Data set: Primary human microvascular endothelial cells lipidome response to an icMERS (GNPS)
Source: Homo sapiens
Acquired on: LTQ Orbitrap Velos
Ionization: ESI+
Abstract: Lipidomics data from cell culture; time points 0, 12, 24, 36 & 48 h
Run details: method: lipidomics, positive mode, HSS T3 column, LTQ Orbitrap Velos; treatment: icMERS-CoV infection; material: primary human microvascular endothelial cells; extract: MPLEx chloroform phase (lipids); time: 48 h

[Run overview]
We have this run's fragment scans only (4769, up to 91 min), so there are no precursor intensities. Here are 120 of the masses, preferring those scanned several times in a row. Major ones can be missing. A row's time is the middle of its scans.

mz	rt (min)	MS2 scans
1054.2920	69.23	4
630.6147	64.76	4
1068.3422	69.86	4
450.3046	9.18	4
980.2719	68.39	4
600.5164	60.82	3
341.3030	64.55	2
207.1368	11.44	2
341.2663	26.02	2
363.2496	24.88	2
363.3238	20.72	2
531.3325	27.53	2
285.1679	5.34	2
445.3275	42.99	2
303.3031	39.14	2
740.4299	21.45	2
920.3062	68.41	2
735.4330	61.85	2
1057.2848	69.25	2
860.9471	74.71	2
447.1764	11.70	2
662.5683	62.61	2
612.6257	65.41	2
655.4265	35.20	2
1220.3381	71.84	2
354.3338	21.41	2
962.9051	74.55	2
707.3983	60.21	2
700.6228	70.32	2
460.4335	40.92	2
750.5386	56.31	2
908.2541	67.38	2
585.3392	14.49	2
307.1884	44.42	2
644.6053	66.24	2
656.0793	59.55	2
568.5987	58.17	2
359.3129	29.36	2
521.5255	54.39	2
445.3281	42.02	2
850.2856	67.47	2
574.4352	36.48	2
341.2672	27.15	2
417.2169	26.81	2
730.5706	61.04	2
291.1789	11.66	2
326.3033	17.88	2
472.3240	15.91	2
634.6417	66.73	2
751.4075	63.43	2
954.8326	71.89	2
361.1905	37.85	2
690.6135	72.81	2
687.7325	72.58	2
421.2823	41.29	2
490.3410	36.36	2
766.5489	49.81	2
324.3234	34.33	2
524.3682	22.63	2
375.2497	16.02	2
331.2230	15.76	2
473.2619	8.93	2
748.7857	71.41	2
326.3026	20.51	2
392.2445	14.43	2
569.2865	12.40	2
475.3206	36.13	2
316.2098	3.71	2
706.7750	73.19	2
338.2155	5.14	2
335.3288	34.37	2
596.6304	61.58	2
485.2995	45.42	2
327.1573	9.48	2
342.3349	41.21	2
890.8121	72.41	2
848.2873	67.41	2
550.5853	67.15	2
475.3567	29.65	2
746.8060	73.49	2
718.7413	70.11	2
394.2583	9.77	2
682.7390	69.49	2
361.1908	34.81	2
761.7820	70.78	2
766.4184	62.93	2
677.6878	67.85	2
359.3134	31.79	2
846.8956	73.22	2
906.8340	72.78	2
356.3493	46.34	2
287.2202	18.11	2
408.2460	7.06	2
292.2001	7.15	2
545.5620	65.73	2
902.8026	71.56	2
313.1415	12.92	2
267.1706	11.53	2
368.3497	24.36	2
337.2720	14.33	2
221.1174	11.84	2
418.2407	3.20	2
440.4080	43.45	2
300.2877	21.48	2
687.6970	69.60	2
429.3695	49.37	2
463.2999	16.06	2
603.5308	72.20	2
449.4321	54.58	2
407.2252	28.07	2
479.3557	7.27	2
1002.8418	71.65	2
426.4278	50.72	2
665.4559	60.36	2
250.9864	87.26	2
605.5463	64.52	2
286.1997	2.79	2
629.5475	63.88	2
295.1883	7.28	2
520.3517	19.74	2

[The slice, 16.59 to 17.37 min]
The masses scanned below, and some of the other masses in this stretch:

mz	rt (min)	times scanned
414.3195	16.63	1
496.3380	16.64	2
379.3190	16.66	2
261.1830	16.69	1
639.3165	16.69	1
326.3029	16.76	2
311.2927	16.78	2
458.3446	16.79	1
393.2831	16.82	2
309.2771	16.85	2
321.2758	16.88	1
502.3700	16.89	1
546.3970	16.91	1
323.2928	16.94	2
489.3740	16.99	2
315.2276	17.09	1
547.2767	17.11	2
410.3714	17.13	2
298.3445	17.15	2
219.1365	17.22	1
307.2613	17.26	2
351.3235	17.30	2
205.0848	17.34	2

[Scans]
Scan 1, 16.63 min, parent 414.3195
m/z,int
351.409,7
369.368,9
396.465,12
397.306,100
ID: Ion formula probably C23H44NO5+. This scan alone may not settle the call. Some main peaks are unassigned, so the spectrum may be mixed.

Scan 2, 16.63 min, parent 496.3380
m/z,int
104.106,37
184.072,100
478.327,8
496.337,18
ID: LPC 16:0, C24H50NO7P, [M+H]+; lysophosphatidylcholine by its class-specific fragments.
Fragment ions: 496.337 C24H51NO7P+ (precursor) | 478.327 C24H49NO6P+ loss of H2O | 184.072 C5H15NO4P+ | 104.106 C5H14NO+

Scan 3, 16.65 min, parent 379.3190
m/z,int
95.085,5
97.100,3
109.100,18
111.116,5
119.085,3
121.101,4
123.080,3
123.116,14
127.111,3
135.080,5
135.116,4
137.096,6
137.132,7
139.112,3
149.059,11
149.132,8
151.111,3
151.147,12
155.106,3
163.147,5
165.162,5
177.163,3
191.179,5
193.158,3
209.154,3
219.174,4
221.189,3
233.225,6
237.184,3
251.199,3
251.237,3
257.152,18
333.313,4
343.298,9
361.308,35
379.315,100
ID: Precursor loses H2O to 361.308, 2 H2O to 343.298, CH2O2 to 333.313. Fragments with one fitting formula: 165.162 C12H21+, 163.147 C12H19+, 155.106 C9H15O2+, 151.147 C11H19+, 151.111 C10H15O+, 149.132 C11H17+, 139.112 C9H15O+, 137.132 C10H17+, 137.096 C9H13O+, 135.116 C10H15+, 135.080 C9H11O+, 123.116 C9H15+, 123.080 C8H11O+, 121.101 C9H13+, 119.085 C9H11+, 111.116 C8H15+, 109.100 C8H13+, 97.100 C7H13+, 95.085 C7H11+. No formula scored well. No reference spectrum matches.

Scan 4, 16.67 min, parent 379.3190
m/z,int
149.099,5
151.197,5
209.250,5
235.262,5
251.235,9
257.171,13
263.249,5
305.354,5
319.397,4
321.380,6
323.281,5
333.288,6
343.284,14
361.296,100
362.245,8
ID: Composition C24H43O3+; not identified further. This scan alone may not settle the call. Some main peaks are unassigned, so the spectrum may be mixed.

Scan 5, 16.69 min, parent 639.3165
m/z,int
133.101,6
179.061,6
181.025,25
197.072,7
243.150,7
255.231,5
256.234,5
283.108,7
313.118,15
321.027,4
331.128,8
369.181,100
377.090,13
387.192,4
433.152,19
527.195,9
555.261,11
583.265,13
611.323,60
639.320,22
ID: Precursor loses CO to 611.323. Fragments with one fitting formula: 133.101 C10H13+. No formula scored well. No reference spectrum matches.

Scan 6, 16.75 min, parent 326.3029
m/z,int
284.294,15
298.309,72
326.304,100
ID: Composition C20H40NO2+; not identified further.
Fragment ions: 326.304 C20H40NO2+ (precursor) | 298.309 C19H40NO+ loss of CO | 284.294 C18H38NO+ loss of C2H2O

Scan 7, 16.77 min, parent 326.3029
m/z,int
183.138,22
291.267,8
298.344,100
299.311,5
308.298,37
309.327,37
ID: Composition C20H40NO2+; not identified further. This scan alone may not settle the call.

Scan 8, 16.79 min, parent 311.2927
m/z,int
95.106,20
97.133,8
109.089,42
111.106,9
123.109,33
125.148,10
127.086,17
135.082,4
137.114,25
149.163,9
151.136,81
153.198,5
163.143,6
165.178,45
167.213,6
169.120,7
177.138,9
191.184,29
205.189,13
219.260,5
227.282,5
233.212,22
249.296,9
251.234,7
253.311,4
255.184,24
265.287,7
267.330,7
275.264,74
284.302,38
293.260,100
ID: Ion formula probably C20H39O2+. Some main peaks are unassigned, so the spectrum may be mixed.

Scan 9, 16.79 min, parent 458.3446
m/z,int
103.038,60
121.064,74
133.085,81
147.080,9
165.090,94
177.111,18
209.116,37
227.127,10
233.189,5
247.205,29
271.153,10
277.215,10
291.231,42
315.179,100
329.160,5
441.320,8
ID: Tentatively CCCCCCC(C)(C)c1ccc(OCCOCCOCCOCCOCCO)cc1 or a related isomer (C25H44O6, [M+NH4]+). Class: Benzene and substituted derivatives.
Ranked candidates for C25H44O6 [M+NH4]+: CCCCCCC(C)(C)c1ccc(OCCOCCOCCOCCOCCO)cc1, p=0.39 | CCCCCCCCCc1ccc(OCCOCCOCCOCCOCCO)cc1, p=0.16 | not listed, p=0.45
Fragment ions: 441.320 C25H45O6+ loss of NH3 | 315.179 C16H27O6+ | 271.153 C14H23O5+ | 247.205 C17H27O+ | 233.189 C16H25O+ | 227.127 C12H19O4+ | 209.116 C12H17O3+ | 165.090 C10H13O2+ | 147.080 C10H11O+ | 121.064 C8H9O+ | 103.038 C4H7O3+

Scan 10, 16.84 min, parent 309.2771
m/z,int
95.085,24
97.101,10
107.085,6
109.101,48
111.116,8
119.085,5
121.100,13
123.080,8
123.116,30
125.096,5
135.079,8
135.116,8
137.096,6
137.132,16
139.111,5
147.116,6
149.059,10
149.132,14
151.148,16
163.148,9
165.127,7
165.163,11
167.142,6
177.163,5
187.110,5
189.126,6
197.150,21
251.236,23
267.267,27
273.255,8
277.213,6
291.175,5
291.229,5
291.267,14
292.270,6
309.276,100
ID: Composition C20H37O2+; not identified further.
Fragment ions: 309.276 C20H37O2+ (precursor) | 291.267 C20H35O+ loss of H2O | 267.267 C18H35O+ loss of C2H2O | 251.236 C17H31O+ loss of C3H6O | 177.163 C13H21+ | 167.142 C11H19O+ | 165.163 C12H21+ | 165.127 C11H17O+ | 163.148 C12H19+ | 151.148 C11H19+ | 149.132 C11H17+ | 147.116 C11H15+ | 139.111 C9H15O+ | 137.132 C10H17+ | 137.096 C9H13O+ | 135.116 C10H15+ | 135.079 C9H11O+ | 125.096 C8H13O+ | 123.116 C9H15+ | 123.080 C8H11O+ | 121.100 C9H13+ | 119.085 C9H11+ | 111.116 C8H15+ | 109.101 C8H13+ | 107.085 C8H11+ | 97.101 C7H13+ | 95.085 C7H11+

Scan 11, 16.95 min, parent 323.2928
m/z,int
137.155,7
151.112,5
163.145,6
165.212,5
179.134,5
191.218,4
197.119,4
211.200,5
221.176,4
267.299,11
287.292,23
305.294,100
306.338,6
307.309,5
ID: Composition C21H39O2+; not identified further. This scan alone may not settle the call. Some main peaks are unassigned, so the spectrum may be mixed.

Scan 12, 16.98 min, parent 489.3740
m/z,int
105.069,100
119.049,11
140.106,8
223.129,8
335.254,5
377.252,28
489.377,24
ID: Fragments with one fitting formula: 140.106 C8H14NO+, 105.069 C8H9+. No formula scored well. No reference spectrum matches.

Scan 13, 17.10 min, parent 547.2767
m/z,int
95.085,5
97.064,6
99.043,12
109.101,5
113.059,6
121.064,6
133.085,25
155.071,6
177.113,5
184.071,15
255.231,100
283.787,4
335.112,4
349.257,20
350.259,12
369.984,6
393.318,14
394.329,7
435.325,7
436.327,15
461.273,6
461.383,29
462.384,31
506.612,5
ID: Fragments with one fitting formula: 133.085 C6H13O3+, 99.043 C5H7O2+. Possible markers: 133.085 (polyethylene glycol unit). No formula scored well. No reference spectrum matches.

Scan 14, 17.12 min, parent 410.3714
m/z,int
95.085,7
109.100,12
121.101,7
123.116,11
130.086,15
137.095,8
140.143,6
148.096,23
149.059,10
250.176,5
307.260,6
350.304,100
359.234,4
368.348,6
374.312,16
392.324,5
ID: Fragments with one fitting formula: 148.096 C6H14NO3+, 140.143 C9H18N+, 130.086 C6H12NO2+, 123.116 C9H15+, 121.101 C9H13+, 109.100 C8H13+, 95.085 C7H11+. Candidate ion formulas, none certain: C24H48N3O2+ 0.10. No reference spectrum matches.

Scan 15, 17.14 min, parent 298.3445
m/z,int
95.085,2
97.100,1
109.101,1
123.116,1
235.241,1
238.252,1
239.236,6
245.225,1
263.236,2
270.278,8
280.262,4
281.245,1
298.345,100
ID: Composition C20H44N+; not identified further.

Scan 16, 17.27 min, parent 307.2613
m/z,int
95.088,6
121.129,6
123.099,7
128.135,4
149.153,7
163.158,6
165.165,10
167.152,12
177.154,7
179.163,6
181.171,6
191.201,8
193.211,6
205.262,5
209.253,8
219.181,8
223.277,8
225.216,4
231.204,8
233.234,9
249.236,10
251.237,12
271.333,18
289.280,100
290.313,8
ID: Composition C20H35O2+; not identified further. This scan alone may not settle the call. Some main peaks are unassigned, so the spectrum may be mixed.

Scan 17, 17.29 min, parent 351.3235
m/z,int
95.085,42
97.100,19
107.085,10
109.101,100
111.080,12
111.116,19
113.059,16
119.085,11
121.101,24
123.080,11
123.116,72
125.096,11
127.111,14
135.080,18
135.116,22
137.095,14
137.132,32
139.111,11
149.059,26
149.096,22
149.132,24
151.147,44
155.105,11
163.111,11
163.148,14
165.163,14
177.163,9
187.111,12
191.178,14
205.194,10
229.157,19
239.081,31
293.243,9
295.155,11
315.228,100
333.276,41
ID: Likely formula C23H42O2 ([M+H]+, ion C23H43O2+).
Fragment ions: 205.194 C15H25+ | 191.178 C14H23+ | 177.163 C13H21+ | 165.163 C12H21+ | 163.148 C12H19+ | 163.111 C11H15O+ | 155.105 C9H15O2+ | 151.147 C11H19+ | 149.132 C11H17+ | 149.096 C10H13O+ | 139.111 C9H15O+ | 137.132 C10H17+ | 137.095 C9H13O+ | 135.116 C10H15+ | 135.080 C9H11O+ | 127.111 C8H15O+ | 125.096 C8H13O+ | 123.116 C9H15+ | 123.080 C8H11O+ | 121.101 C9H13+ | 119.085 C9H11+ | 113.059 C6H9O2+ | 111.116 C8H15+ | 111.080 C7H11O+ | 109.101 C8H13+ | 107.085 C8H11+ | 97.100 C7H13+ | 95.085 C7H11+

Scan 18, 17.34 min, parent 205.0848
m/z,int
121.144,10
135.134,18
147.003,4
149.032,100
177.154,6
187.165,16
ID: Ion formula probably C12H13O3+. This scan alone may not settle the call. Some main peaks are unassigned, so the spectrum may be mixed.

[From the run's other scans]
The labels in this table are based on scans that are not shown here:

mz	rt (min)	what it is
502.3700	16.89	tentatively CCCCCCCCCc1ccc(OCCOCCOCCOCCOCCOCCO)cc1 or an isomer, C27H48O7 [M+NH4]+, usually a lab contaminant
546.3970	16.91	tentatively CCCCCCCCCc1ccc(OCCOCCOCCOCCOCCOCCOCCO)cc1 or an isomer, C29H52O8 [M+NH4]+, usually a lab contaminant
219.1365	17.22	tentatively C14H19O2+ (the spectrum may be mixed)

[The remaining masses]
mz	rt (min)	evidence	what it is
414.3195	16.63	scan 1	tentatively C23H44NO5+ (the spectrum may be mixed)
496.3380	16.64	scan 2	LPC 16:0, C24H50NO7P [M+H]+
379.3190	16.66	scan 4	probably C24H43O3+ (the spectrum may be mixed)
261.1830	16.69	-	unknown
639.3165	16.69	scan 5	unknown
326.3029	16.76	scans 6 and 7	C20H40NO2+
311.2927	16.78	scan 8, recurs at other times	tentatively C20H39O2+ (the spectrum may be mixed) (perhaps background, or a peak's tail)
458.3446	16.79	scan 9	tentatively CCCCCCC(C)(C)c1ccc(OCCOCCOCCOCCOCCO)cc1 or an isomer, C25H44O6 [M+NH4]+, usually a lab contaminant
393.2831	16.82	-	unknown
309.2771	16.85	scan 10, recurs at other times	C20H37O2+ (perhaps background, or a peak's tail)
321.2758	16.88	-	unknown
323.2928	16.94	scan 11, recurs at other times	probably C21H39O2+ (the spectrum may be mixed) (perhaps background, or a peak's tail)
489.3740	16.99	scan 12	unknown
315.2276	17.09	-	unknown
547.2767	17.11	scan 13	unknown
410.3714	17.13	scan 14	unknown
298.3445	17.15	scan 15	probably C20H44N+
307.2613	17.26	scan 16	probably C20H35O2+ (the spectrum may be mixed)
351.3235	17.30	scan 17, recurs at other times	probably C23H42O2 [M+H]+ (perhaps background, or a peak's tail)
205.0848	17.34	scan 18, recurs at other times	tentatively C12H13O3+ (the spectrum may be mixed) (perhaps background, or a peak's tail)